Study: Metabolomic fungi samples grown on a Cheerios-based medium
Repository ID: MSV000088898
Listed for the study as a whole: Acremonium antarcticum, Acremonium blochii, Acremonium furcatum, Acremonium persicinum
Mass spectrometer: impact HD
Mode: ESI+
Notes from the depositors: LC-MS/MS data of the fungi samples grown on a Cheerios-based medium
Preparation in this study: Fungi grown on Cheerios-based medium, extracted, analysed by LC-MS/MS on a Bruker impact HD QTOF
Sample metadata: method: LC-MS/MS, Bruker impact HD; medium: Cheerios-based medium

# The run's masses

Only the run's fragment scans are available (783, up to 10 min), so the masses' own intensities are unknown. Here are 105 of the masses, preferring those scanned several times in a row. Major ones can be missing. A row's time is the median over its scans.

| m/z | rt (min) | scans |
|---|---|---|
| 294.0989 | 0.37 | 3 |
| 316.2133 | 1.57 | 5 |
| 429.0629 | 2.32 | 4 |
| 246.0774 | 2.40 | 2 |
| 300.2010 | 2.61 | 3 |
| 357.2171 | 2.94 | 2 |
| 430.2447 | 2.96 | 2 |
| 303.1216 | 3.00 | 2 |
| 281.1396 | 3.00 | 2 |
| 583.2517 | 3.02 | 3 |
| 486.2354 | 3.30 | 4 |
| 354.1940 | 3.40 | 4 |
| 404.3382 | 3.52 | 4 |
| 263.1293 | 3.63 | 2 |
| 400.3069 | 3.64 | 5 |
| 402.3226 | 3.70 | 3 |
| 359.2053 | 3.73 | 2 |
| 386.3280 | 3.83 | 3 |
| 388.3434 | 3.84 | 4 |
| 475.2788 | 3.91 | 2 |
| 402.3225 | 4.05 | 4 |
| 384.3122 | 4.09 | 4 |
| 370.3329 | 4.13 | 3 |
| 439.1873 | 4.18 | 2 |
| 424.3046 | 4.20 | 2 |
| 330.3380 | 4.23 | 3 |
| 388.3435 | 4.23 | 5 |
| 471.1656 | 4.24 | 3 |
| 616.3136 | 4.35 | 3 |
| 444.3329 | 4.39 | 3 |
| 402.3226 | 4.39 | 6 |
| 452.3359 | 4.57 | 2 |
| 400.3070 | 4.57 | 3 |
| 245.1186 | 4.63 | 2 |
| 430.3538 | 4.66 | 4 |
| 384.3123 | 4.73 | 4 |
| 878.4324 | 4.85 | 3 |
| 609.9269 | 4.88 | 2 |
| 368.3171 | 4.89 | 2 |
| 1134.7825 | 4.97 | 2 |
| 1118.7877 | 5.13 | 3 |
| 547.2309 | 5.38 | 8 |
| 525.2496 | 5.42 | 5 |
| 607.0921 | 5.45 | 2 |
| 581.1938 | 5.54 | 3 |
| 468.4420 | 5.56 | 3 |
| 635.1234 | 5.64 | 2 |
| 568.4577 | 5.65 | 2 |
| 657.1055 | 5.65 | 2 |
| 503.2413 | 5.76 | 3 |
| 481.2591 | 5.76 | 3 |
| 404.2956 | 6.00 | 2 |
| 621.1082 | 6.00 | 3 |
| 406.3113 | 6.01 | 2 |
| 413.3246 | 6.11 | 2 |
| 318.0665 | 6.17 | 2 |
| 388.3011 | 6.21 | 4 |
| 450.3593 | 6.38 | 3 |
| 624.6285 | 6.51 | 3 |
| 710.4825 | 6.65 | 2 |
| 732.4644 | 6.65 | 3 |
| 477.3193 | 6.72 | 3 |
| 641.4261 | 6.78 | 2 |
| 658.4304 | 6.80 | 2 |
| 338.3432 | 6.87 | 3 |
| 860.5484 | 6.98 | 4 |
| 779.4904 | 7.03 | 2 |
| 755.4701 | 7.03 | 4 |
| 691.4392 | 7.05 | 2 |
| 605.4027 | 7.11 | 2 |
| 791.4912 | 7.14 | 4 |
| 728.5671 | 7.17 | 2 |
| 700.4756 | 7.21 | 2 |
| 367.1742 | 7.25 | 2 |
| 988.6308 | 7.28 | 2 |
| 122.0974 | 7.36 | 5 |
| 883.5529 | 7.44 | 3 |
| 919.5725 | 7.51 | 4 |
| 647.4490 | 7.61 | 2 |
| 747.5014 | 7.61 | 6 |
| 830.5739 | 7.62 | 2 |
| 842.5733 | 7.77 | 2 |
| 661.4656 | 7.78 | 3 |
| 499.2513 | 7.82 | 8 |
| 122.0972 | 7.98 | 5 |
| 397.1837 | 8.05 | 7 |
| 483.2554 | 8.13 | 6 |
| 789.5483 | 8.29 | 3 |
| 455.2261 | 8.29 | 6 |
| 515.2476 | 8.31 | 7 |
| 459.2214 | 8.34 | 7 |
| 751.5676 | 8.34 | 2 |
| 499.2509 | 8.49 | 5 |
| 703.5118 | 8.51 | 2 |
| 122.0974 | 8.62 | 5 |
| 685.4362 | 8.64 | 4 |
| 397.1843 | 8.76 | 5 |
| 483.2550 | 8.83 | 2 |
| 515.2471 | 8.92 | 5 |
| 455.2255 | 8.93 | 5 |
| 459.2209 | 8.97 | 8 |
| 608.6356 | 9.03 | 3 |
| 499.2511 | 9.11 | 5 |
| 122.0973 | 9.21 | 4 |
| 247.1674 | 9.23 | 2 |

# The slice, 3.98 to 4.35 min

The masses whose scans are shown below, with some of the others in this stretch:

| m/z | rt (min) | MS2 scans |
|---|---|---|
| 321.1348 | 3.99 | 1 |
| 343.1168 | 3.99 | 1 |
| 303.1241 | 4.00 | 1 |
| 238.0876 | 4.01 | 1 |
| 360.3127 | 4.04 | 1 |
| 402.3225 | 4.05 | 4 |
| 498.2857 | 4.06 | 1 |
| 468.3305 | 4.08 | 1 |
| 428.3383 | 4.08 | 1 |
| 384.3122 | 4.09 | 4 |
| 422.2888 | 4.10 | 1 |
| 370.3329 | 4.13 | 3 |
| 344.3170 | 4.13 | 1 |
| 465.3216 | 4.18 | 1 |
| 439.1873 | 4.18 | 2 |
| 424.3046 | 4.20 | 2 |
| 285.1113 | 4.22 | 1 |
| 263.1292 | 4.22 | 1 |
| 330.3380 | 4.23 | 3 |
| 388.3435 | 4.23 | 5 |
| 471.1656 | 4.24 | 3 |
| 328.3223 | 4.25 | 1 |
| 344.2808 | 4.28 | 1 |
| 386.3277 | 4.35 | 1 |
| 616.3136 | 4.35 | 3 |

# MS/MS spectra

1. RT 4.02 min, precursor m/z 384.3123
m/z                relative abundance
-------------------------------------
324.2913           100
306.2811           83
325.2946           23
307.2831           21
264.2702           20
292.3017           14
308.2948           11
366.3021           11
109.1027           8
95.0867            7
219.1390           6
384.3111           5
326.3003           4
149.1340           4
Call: Ion formula C22H42NO4+; adduct and structure open.
Assigned peaks:
  384.3111 C22H42NO4+ precursor
  366.3021 C22H40NO3+ (H2O lost)
  324.2913 C20H38NO2+ (C2H4O2 lost)
  306.2811 C20H36NO+ (C2H6O3 lost)
  292.3017 C20H38N+ (C2H4O4 lost)
  264.2702 C18H34N+
  149.1340 C11H17+
  109.1027 C8H13+
  95.0867 C7H11+

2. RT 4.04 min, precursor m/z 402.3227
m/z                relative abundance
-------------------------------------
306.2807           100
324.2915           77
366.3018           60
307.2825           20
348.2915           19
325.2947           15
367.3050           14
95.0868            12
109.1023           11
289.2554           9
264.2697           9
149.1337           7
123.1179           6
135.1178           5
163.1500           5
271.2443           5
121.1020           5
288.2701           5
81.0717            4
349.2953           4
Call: Likely formula C22H43NO5 ([M+H]+, ion C22H44NO5+).
Assigned peaks:
  366.3018 C22H40NO3+ (2 H2O lost)
  348.2915 C22H38NO2+ (3 H2O lost)
  324.2915 C20H38NO2+ (C2H6O3 lost)
  306.2807 C20H36NO+
  289.2554 C20H33O+
  288.2701 C20H34N+
  271.2443 C20H31+
  264.2697 C18H34N+
  163.1500 C12H19+
  149.1337 C11H17+
  135.1178 C10H15+
  123.1179 C9H15+
  121.1020 C9H13+
  109.1023 C8H13+
  95.0868 C7H11+

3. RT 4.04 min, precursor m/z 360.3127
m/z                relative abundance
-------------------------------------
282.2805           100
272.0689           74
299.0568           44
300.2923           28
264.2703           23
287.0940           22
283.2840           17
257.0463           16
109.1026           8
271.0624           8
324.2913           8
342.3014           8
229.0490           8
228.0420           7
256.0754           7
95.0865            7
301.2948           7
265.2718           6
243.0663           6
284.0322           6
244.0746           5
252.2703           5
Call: A weak lead: Cer 20:0;O3, C20H41NO4, [M+H]+.

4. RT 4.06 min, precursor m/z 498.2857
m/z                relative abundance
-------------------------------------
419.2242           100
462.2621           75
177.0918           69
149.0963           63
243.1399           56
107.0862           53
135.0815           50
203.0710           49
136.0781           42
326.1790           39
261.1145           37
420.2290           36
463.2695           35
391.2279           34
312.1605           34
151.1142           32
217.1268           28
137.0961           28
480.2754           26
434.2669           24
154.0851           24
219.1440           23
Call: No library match. No confident formula. Neutral losses: H2O to 480.2754. Low-mass fragments fit 135.0815 C9H11O+, 107.0862 C8H11+.

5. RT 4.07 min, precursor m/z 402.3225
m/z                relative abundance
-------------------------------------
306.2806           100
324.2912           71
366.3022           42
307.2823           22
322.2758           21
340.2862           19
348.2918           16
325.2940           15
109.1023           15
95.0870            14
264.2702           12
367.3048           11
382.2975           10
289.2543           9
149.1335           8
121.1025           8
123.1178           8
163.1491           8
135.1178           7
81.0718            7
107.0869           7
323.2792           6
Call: Likely formula C22H43NO5 ([M+H]+, ion C22H44NO5+).
Assigned peaks:
  366.3022 C22H40NO3+ (2 H2O lost)
  348.2918 C22H38NO2+ (3 H2O lost)
  340.2862 C20H38NO3+ (C2H6O2 lost)
  324.2912 C20H38NO2+ (C2H6O3 lost)
  322.2758 C20H36NO2+
  306.2806 C20H36NO+
  289.2543 C20H33O+
  264.2702 C18H34N+
  163.1491 C12H19+
  149.1335 C11H17+
  135.1178 C10H15+
  123.1178 C9H15+
  121.1025 C9H13+
  109.1023 C8H13+
  107.0869 C8H11+
  95.0870 C7H11+

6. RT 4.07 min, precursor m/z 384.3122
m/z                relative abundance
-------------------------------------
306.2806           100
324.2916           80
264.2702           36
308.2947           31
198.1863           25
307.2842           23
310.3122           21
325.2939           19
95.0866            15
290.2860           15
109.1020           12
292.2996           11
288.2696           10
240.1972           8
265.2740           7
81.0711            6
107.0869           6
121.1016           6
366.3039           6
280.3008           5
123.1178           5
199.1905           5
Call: Elutes with scan 2, and together they fit one molecule, C22H43NO5, as [M+H]+ there and [M+H-H2O]+ here. That would make the ion C22H42NO4+.
Assigned peaks:
  366.3039 C22H40NO3+ (H2O lost)
  324.2916 C20H38NO2+ (C2H4O2 lost)
  310.3122 C20H40NO+ (C2H2O3 lost)
  306.2806 C20H36NO+ (C2H6O3 lost)
  290.2860 C20H36N+ (C2H6O4 lost)
  288.2696 C20H34N+
  280.3008 C19H38N+
  264.2702 C18H34N+
  240.1972 C14H26NO2+
  198.1863 C12H24NO+
  123.1178 C9H15+
  121.1016 C9H13+
  109.1020 C8H13+
  107.0869 C8H11+
  95.0866 C7H11+
  81.0711 C6H9+

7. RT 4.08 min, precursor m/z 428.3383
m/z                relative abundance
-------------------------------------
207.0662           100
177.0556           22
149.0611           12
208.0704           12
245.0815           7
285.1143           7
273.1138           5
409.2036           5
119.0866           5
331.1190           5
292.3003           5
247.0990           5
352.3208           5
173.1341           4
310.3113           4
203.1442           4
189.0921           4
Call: Ion formula probably C24H46NO5+. The call may need more than this one scan.

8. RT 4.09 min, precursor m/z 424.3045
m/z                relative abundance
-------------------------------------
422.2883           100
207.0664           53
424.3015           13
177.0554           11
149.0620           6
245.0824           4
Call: Ion formula C22H43NNaO5+; adduct and structure open. Another ion of the same compound would help confirm this.

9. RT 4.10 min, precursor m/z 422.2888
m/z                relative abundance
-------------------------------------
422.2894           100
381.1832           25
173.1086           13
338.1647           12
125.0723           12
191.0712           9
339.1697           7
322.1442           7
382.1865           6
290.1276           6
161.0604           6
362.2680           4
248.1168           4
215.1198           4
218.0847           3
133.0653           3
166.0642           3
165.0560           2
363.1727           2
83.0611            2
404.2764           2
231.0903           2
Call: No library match. No confident formula. Neutral losses: C2H4O2 to 362.2680. Low-mass fragments fit 173.1086 C11H13N2+, 125.0723 C6H9N2O+, 83.0611 C4H7N2+.

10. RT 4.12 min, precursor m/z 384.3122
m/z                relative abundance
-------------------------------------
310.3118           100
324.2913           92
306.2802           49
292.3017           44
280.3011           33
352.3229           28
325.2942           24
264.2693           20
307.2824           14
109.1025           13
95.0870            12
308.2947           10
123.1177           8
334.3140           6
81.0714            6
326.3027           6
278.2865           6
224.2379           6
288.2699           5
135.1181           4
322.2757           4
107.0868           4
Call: Appears at about the same time as scan 2, and the two masses fit one molecule, C22H43NO5, as [M+H]+ there and [M+H-H2O]+ here. The ion is then C22H42NO4+.
Assigned peaks:
  324.2913 C20H38NO2+ (C2H4O2 lost)
  322.2757 C20H36NO2+ (C2H6O2 lost)
  310.3118 C20H40NO+ (C2H2O3 lost)
  306.2802 C20H36NO+ (C2H6O3 lost)
  292.3017 C20H38N+ (C2H4O4 lost)
  288.2699 C20H34N+
  280.3011 C19H38N+
  278.2865 C19H36N+
  264.2693 C18H34N+
  224.2379 C15H30N+
  135.1181 C10H15+
  123.1177 C9H15+
  109.1025 C8H13+
  107.0868 C8H11+
  95.0870 C7H11+
  81.0714 C6H9+

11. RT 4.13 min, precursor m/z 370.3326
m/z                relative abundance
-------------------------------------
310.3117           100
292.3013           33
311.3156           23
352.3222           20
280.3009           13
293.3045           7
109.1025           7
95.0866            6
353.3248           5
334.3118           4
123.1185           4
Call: A weak lead: Cer 22:1;O2, C22H43NO3, [M+H]+.
Assigned peaks:
  352.3222 C22H42NO2+ (H2O lost)
  334.3118 C22H40NO+ (2 H2O lost)
  310.3117 C20H40NO+ (C2H4O2 lost)
  292.3013 C20H38N+ (C2H6O3 lost)
  280.3009 C19H38N+ (C3H6O3 lost)
  123.1185 C9H15+
  109.1025 C8H13+
  95.0866 C7H11+

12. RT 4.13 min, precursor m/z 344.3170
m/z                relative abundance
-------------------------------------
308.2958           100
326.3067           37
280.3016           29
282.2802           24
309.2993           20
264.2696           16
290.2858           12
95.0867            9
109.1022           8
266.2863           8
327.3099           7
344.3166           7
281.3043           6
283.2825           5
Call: Likely formula C20H41NO3 ([M+H]+, ion C20H42NO3+).
Assigned peaks:
  344.3166 C20H42NO3+ precursor
  326.3067 C20H40NO2+ (H2O lost)
  308.2958 C20H38NO+ (2 H2O lost)
  290.2858 C20H36N+ (3 H2O lost)
  282.2802 C18H36NO+ (C2H6O2 lost)
  280.3016 C19H38N+ (CH2O2 + H2O lost)
  266.2863 C18H36N+ (C2H6O3 lost)
  264.2696 C18H34N+
  109.1022 C8H13+
  95.0867 C7H11+

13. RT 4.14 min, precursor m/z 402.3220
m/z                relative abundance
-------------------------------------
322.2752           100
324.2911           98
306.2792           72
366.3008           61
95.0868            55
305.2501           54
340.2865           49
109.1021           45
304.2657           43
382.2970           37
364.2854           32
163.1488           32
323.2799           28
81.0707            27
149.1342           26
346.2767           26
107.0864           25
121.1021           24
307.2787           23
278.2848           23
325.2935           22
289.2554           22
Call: Likely formula C22H43NO5 ([M+H]+, ion C22H44NO5+). A better scan would help confirm this.
Assigned peaks:
  340.2865 C20H38NO3+ (C2H6O2 lost)
  324.2911 C20H38NO2+ (C2H6O3 lost)
  322.2752 C20H36NO2+
  305.2501 C20H33O2+
  304.2657 C20H34NO+
  289.2554 C20H33O+
  163.1488 C12H19+
  149.1342 C11H17+
  121.1021 C9H13+
  109.1021 C8H13+
  107.0864 C8H11+
  95.0868 C7H11+
  81.0707 C6H9+

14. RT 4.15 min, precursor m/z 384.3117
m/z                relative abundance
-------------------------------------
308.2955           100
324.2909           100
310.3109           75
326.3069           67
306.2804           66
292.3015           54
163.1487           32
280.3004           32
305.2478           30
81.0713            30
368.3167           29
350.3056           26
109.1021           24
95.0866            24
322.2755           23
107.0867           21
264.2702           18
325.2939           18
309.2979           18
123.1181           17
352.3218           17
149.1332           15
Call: Comes out with scan 2, and together they fit one molecule, C22H43NO5, as [M+H]+ there and [M+H-H2O]+ here. That would make the ion C22H42NO4+.
Assigned peaks:
  326.3069 C20H40NO2+ (C2H2O2 lost)
  324.2909 C20H38NO2+ (C2H4O2 lost)
  322.2755 C20H36NO2+ (C2H6O2 lost)
  308.2955 C20H38NO+ (C2H4O3 lost)
  306.2804 C20H36NO+ (C2H6O3 lost)
  292.3015 C20H38N+ (C2H4O4 lost)
  264.2702 C18H34N+
  163.1487 C12H19+
  149.1332 C11H17+
  123.1181 C9H15+
  109.1021 C8H13+
  107.0867 C8H11+
  95.0866 C7H11+
  81.0713 C6H9+

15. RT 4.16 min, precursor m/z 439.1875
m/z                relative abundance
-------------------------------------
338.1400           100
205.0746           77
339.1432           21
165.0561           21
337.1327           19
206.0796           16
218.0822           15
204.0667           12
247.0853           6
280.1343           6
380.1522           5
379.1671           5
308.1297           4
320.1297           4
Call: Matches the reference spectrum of Brasiliamide A. Formula C24H26N2O6, ion [M+H]+, structure N(CC(=O)Cc1ccccc1)(C(C)=O)C(=CNC(C)=O)Cc1cc(OC)c2c(c1)OCO2.
Assigned peaks:
  380.1522 C22H22NO5+ (C2H5NO lost)
  379.1671 C22H23N2O4+ (C2H4O2 lost)
  338.1400 C20H20NO4+
  337.1327 C20H19NO4+•
  320.1297 C20H18NO3+
  308.1297 C19H18NO3+
  280.1343 C18H18NO2+
  218.0822 C12H12NO3+
  205.0746 C11H11NO3+•
  204.0667 C11H10NO3+
  165.0561 C9H9O3+ (*Cc1cc(OC)c2c(c1)OCO2)

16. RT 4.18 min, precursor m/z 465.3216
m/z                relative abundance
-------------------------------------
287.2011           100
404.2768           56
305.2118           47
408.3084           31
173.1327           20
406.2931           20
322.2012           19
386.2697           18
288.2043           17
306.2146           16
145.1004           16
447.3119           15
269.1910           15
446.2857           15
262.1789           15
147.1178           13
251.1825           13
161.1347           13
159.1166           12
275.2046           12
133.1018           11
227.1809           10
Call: Ion formula probably C27H45O6+. A better scan would help confirm this.

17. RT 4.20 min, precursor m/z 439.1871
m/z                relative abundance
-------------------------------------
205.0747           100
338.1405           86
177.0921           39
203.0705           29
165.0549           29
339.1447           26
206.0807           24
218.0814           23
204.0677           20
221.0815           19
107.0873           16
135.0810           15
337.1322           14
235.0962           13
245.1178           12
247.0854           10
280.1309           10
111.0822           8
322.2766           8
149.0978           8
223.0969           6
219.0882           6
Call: [M+H]+ of C24H26N2O6, probably COc1cc(CC(=CNC(C)=O)N(CC(=O)Cc2ccccc2)C(C)=O)cc2c1OCO2. Class: Benzodioxoles.
Assigned peaks:
  338.1405 C20H20NO4+
  337.1322 C20H19NO4+•
  247.0854 C13H13NO4+•
  245.1178 C15H17O3+
  221.0815 C12H13O4+
  219.0882 C9H15O6+
  205.0747 C11H11NO3+•
  204.0677 C11H10NO3+
  177.0921 C11H13O2+
  165.0549 C9H9O3+ (*Cc1cc(OC)c2c(c1)OCO2)
  149.0978 C10H13O+
  135.0810 C9H11O+ (*CC(=O)Cc1ccccc1)
  111.0822 C7H11O+
Structure candidates for C24H26N2O6 [M+H]+, most likely first:
  COc1cc(CC(=CNC(C)=O)N(CC(=O)Cc2ccccc2)C(C)=O)cc2c1OCO2 0.75
  none of these 0.25

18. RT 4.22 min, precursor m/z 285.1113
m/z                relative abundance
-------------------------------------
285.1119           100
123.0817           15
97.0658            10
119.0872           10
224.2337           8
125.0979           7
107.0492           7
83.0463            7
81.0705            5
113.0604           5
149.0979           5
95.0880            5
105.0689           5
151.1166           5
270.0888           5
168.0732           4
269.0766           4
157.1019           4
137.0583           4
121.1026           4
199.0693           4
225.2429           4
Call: Ion formula probably C15H18NaO4+.
Assigned peaks:
  285.1119 C15H18NaO4+ precursor
  270.0888 C14H15NaO4+•
  157.1019 C12H13+
  149.0979 C10H13O+
  137.0583 C6H10NaO2+
  125.0979 C8H13O+
  123.0817 C8H11O+
  121.1026 C9H13+
  119.0872 C9H11+
  113.0604 C6H9O2+
  107.0492 C7H7O+
  97.0658 C6H9O+
  81.0705 C6H9+

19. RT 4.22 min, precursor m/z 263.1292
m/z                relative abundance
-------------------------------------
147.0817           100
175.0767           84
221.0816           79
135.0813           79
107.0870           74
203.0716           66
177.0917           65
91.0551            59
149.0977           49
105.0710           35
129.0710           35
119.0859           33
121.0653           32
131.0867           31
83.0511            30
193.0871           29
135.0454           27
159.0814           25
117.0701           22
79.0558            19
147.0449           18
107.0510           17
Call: Ion formula C15H19O4+; adduct and structure open.
Assigned peaks:
  221.0816 C12H13O4+ (C3H6 lost)
  203.0716 C12H11O3+ (C3H8O lost)
  193.0871 C11H13O3+ (C4H6O lost)
  177.0917 C11H13O2+ (C4H6O2 lost)
  175.0767 C11H11O2+ (C4H8O2 lost)
  159.0814 C11H11O+
  149.0977 C10H13O+
  147.0817 C10H11O+
  147.0449 C9H7O2+
  135.0813 C9H11O+
  135.0454 C8H7O2+
  131.0867 C10H11+
  129.0710 C10H9+
  121.0653 C8H9O+
  119.0859 C9H11+
  117.0701 C9H9+
  107.0870 C8H11+
  105.0710 C8H9+
  91.0551 C7H7+
  79.0558 C6H7+

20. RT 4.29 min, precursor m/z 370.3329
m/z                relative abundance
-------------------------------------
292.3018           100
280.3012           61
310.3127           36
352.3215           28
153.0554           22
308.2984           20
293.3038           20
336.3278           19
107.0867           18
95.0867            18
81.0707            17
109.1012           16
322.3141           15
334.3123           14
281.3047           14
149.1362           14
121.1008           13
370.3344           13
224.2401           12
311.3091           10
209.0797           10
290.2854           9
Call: Likely the lipid Cer 22:1;O2 (C22H43NO3, [M+H]+).
Assigned peaks:
  370.3344 C22H44NO3+ precursor
  334.3123 C22H40NO+ (2 H2O lost)
  322.3141 C21H40NO+ (CH4O2 lost)
  310.3127 C20H40NO+ (C2H4O2 lost)
  308.2984 C20H38NO+ (C2H6O2 lost)
  292.3018 C20H38N+ (C2H6O3 lost)
  290.2854 C20H36N+
  280.3012 C19H38N+ (C3H6O3 lost)
  224.2401 C15H30N+
  109.1012 C8H13+
  107.0867 C8H11+
  95.0867 C7H11+
  81.0707 C6H9+

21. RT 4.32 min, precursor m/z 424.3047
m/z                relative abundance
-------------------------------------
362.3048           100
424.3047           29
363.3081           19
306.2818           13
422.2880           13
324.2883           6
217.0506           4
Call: Ion formula probably C22H43NNaO5+.
Assigned peaks:
  424.3047 C22H43NNaO5+ precursor
  362.3048 C21H41NNaO2+ (CH2O3 lost)
  324.2883 C18H39NNaO2+
  306.2818 C20H36NO+

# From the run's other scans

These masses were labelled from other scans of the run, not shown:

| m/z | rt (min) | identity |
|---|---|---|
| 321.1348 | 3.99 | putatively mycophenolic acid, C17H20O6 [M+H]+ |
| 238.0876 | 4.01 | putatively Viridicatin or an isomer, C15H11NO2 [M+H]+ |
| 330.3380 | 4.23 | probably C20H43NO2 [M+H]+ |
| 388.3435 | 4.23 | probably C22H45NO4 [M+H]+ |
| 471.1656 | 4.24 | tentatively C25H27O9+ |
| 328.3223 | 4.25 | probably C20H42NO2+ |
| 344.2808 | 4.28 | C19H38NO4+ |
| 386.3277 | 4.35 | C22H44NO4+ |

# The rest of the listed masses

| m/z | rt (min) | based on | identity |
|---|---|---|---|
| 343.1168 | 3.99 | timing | probably [M+Na]+ of the molecule that gives 321.1348 (putatively mycophenolic acid) |
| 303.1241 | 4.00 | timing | probably [M+H-H2O]+ of the molecule that gives 321.1348 (putatively mycophenolic acid) |
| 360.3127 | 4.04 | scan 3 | tentatively Cer 20:0;O3, C20H41NO4 [M+H]+ |
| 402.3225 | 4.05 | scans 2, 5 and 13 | probably C22H43NO5 [M+H]+ |
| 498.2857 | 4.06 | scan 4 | no label |
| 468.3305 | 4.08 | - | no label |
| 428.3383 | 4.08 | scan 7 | tentatively C24H46NO5+ |
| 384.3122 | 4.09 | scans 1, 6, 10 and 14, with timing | probably [M+H-H2O]+ of the molecule that gives 402.3225 (C22H43NO5) |
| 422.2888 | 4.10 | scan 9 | no label |
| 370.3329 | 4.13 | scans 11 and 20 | likely Cer 22:1;O2, C22H43NO3 [M+H]+ |
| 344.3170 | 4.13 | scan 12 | probably C20H41NO3 [M+H]+ |
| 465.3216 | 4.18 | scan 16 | tentatively C27H45O6+ |
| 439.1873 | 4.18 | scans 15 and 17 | putatively Brasiliamide A, C24H26N2O6 [M+H]+ |
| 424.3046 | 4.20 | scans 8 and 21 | probably C22H43NNaO5+ |
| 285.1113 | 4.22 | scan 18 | tentatively C15H18NaO4+ |
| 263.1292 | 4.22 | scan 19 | C15H19O4+ |
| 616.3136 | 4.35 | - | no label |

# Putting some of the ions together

- At 3.99 min, 3 masses probably come from one molecule, putatively mycophenolic acid (C17H20O6): 321.1348 [M+H]+, 343.1168 [M+Na]+ and 303.1241 [M+H-H2O]+.
- At 4.05 min, 2 masses probably come from one molecule, C22H43NO5: 402.3225 [M+H]+ and 384.3122 [M+H-H2O]+.